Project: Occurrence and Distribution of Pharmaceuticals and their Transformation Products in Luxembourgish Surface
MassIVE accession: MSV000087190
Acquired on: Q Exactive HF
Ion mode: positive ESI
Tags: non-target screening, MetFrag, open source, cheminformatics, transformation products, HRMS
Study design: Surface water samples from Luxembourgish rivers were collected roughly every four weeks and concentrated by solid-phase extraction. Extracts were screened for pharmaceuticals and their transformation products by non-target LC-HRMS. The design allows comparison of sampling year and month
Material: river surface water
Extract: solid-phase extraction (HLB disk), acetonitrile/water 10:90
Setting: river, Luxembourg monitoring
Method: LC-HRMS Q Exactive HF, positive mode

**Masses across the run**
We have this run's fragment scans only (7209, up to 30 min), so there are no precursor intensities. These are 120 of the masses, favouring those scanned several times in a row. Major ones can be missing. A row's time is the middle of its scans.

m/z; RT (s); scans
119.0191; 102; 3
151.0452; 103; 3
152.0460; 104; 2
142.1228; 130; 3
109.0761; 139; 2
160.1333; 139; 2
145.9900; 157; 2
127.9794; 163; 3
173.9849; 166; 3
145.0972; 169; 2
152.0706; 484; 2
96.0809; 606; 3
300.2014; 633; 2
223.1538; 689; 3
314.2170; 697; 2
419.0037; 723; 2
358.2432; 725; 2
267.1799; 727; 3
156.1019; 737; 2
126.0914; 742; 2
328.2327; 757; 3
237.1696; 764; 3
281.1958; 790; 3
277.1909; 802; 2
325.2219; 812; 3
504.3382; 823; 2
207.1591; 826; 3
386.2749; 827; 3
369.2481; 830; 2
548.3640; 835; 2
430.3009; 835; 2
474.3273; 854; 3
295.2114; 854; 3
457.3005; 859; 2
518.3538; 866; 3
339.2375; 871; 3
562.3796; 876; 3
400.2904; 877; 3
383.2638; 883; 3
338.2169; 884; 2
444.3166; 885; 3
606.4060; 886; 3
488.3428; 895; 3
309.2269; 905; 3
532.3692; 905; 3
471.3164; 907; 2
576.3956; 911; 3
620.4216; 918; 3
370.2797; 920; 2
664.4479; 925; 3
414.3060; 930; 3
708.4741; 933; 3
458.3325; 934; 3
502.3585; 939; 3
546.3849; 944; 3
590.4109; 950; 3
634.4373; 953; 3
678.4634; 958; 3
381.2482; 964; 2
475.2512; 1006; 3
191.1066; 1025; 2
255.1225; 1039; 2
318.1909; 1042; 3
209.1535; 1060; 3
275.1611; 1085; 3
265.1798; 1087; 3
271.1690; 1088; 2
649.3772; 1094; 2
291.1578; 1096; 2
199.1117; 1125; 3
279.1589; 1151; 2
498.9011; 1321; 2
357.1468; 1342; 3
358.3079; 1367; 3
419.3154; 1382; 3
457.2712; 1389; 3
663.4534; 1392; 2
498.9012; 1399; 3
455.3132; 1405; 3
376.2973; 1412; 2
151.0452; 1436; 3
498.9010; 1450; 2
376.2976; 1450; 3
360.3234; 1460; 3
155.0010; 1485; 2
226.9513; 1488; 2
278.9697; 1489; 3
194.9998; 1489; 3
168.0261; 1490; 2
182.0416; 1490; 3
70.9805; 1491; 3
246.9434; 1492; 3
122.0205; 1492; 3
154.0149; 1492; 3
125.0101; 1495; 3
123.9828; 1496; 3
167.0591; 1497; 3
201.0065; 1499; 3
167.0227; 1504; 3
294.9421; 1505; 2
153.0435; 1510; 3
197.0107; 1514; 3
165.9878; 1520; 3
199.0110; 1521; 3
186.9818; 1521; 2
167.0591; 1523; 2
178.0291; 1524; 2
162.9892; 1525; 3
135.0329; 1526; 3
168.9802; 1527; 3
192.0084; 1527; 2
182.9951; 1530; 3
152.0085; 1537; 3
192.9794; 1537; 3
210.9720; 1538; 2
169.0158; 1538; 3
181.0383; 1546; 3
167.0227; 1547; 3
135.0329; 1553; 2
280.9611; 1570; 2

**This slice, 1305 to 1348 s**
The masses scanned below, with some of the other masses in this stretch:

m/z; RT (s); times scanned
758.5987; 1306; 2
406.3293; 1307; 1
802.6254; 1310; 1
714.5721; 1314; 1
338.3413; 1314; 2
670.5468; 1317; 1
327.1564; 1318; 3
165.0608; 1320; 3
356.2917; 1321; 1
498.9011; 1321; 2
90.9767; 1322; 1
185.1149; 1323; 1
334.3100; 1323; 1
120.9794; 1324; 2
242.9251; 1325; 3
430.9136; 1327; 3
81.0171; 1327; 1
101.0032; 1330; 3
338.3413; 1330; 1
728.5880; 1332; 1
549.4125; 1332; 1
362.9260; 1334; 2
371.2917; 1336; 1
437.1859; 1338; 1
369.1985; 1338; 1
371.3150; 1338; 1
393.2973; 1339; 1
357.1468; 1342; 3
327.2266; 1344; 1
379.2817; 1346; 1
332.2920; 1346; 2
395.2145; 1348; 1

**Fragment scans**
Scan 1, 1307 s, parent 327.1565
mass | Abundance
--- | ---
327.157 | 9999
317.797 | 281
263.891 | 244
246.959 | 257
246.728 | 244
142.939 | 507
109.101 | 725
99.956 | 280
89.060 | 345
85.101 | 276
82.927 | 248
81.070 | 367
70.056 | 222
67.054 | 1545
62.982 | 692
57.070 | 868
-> Tentative composition C18H24NaO4+. This scan alone may not settle the call. (p = 0.75).
Candidates for C18H24O4 [M+Na]+, with the chance of each: 0.14 O=C(CC1CC2CC1C1C3C=CC(C3)C21)OC1COCOC1; 0.86 none of these
Peak formulas, by exact mass: m/z 57.070 C4H9+; m/z 67.054 C5H7+; m/z 81.070 C6H9+; m/z 85.101 C6H13+; m/z 109.101 C8H13+; m/z 327.157 precursor

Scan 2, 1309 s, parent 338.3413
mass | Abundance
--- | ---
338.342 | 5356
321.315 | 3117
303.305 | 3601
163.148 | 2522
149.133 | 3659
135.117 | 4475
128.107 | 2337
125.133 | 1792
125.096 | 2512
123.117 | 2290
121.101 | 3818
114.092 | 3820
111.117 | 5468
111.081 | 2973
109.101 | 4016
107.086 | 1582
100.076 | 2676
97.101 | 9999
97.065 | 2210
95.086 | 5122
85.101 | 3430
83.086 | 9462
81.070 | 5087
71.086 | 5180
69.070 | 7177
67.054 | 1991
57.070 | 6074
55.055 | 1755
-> Likely formula C22H43NO ([M+H]+, ion C22H44NO+). (p = 0.96).
Peak formulas, by exact mass: m/z 55.055 C4H7+; m/z 57.070 C4H9+; m/z 67.054 C5H7+; m/z 69.070 C5H9+; m/z 71.086 C5H11+; m/z 81.070 C6H9+; m/z 83.086 C6H11+; m/z 85.101 C6H13+; m/z 95.086 C7H11+; m/z 97.065 C6H9O+; m/z 97.101 C7H13+; m/z 100.076 C5H10NO+; m/z 107.086 C8H11+; m/z 109.101 C8H13+; m/z 111.081 C7H11O+; m/z 111.117 C8H15+; m/z 114.092 C6H12NO+; m/z 121.101 C9H13+; m/z 123.117 C9H15+; m/z 125.096 C8H13O+; m/z 125.133 C9H17+; m/z 128.107 C7H14NO+; m/z 135.117 C10H15+; m/z 149.133 C11H17+; m/z 163.148 C12H19+; m/z 303.305 C22H39+ loss of H2O + NH3; m/z 321.315 C22H41O+ loss of NH3; m/z 338.342 precursor

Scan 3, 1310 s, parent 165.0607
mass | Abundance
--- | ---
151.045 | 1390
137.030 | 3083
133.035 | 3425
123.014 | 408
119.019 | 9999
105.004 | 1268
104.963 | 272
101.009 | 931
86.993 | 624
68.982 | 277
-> Reads as magnesium adduct ion (MgC4H13O5+). (p = 0.94)

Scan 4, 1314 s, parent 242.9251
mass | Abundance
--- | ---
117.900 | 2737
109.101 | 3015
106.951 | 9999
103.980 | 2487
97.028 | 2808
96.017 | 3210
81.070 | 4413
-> Unknown.

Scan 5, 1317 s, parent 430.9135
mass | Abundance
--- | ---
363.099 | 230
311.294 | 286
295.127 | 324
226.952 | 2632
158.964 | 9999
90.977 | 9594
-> Reads as salt cluster ion. (p = 0.84)

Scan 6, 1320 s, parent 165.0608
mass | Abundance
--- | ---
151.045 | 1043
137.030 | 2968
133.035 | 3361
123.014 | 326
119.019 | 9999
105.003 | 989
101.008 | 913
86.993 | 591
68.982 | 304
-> Reads as magnesium adduct ion (MgC4H13O5+). (p = 0.94)

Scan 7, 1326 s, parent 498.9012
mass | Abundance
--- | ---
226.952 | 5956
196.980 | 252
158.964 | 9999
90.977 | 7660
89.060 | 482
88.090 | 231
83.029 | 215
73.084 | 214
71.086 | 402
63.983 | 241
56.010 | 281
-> Reads as salt cluster ion. (p = 0.96)

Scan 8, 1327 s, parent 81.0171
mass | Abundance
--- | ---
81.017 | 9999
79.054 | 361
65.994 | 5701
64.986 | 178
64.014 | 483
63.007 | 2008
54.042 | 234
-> Losses from the precursor: H2O to 63.007.

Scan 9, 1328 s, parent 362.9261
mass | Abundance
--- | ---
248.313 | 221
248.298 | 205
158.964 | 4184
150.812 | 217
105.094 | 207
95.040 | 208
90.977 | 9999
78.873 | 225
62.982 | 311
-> Reads as salt cluster ion. (p = 0.65)

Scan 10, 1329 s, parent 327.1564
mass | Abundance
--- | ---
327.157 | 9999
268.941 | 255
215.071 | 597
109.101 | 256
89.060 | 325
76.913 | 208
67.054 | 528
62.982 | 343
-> Tentative composition C18H24NaO4+. This scan alone may not settle the call. (p = 0.74).
Peak formulas, by exact mass: m/z 67.054 C5H7+; m/z 109.101 C8H13+; m/z 215.071 C13H11O3+; m/z 327.157 precursor

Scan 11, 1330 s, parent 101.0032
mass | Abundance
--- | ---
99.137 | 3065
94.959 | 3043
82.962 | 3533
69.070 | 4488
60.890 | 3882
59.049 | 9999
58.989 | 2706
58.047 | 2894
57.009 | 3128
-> Composition C2H6NaOS+; not identified further. Another ion of the same compound would help confirm this.

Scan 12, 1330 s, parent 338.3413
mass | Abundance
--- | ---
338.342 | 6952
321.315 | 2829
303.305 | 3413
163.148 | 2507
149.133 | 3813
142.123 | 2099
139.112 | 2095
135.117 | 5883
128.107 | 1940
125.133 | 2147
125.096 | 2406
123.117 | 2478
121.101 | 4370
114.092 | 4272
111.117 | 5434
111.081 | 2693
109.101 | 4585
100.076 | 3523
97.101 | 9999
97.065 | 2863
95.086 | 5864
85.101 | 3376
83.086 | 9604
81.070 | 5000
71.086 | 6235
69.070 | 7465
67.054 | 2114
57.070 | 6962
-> Likely formula C22H43NO ([M+H]+, ion C22H44NO+). (p = 0.95). Likely class: Fatty Acyls.
Peak formulas, by exact mass: m/z 57.070 C4H9+; m/z 67.054 C5H7+; m/z 69.070 C5H9+; m/z 71.086 C5H11+; m/z 81.070 C6H9+; m/z 83.086 C6H11+; m/z 85.101 C6H13+; m/z 95.086 C7H11+; m/z 97.065 C6H9O+; m/z 97.101 C7H13+; m/z 100.076 C5H10NO+; m/z 109.101 C8H13+; m/z 111.081 C7H11O+; m/z 111.117 C8H15+; m/z 114.092 C6H12NO+; m/z 121.101 C9H13+; m/z 123.117 C9H15+; m/z 125.096 C8H13O+; m/z 125.133 C9H17+; m/z 128.107 C7H14NO+; m/z 135.117 C10H15+; m/z 139.112 C9H15O+ loss of C13H29N; m/z 142.123 C8H16NO+ loss of C14H28; m/z 149.133 C11H17+; m/z 163.148 C12H19+; m/z 303.305 C22H39+ loss of H2O + NH3; m/z 321.315 C22H41O+ loss of NH3; m/z 338.342 precursor

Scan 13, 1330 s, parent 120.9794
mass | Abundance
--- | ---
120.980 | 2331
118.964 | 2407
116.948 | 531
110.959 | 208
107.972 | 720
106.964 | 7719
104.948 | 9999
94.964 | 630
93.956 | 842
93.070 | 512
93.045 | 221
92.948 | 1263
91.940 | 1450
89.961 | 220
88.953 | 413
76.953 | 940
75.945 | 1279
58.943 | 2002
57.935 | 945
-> Reads as inorganic or metal-containing ion. (p = 0.80)

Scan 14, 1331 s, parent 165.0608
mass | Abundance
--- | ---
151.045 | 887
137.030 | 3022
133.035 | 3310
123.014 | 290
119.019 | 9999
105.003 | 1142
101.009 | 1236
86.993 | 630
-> Reads as magnesium adduct ion (MgC4H13O5+). (p = 0.94)

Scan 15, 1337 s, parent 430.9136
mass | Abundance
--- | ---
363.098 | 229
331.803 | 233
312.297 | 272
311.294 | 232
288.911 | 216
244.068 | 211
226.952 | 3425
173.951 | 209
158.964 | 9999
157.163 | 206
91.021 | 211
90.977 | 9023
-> Reads as salt cluster ion. (p = 0.84)

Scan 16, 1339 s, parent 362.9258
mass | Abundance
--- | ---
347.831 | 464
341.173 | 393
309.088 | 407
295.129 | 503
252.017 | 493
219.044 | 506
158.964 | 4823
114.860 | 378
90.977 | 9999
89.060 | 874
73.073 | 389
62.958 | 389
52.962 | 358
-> Reads as salt cluster ion. (p = 0.94)

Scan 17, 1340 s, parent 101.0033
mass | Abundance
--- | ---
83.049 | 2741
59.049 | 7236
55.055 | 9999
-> Composition C2H6NaOS+; not identified further. Another ion of the same compound would help confirm this.

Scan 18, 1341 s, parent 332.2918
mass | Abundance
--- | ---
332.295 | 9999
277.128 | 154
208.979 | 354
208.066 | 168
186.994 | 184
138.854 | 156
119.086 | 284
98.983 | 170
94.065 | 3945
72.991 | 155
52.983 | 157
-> A weak lead: FA 20:1 amide, C20H39NO, [M+Na]+. Another ion of the same compound would help confirm this. (p = 0.61).
Peak formulas, by exact mass: m/z 94.065 C6H8N+; m/z 119.086 C9H11+; m/z 332.295 precursor

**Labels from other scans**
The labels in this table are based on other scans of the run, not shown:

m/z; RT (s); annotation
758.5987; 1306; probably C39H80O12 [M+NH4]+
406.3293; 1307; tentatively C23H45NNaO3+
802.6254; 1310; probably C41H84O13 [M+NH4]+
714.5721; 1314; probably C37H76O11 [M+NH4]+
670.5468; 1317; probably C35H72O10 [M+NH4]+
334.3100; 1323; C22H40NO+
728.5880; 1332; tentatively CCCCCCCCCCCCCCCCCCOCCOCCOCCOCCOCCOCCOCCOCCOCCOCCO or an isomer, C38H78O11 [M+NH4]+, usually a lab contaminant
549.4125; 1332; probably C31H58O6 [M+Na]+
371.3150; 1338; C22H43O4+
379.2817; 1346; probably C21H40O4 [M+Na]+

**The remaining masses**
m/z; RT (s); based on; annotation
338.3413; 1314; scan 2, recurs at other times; probably C22H43NO [M+H]+ (perhaps background, or a peak's tail)
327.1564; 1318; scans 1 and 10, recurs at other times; tentatively C18H24NaO4+ (perhaps background, or a peak's tail)
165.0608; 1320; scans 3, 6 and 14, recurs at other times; probably a magnesium adduct ion (perhaps background, or a peak's tail)
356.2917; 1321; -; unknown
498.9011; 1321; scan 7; probably a salt cluster ion
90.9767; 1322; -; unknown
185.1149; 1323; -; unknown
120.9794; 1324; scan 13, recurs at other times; probably an inorganic or metal-containing ion (perhaps background, or a peak's tail)
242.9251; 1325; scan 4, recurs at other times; unknown (perhaps background, or a peak's tail)
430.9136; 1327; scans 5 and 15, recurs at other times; probably a salt cluster ion (perhaps background, or a peak's tail)
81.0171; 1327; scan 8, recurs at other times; unknown (perhaps background, or a peak's tail)
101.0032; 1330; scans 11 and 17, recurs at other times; probably C2H6NaOS+ (perhaps background, or a peak's tail)
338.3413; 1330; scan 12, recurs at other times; probably C22H43NO [M+H]+ (perhaps background, or a peak's tail)
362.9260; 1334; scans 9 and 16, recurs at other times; probably a salt cluster ion (perhaps background, or a peak's tail)
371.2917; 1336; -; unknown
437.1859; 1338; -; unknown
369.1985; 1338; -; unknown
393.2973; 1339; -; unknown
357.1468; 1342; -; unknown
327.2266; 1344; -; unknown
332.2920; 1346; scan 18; tentatively FA 20:1 amide, C20H39NO [M+Na]+, usually a lab contaminant
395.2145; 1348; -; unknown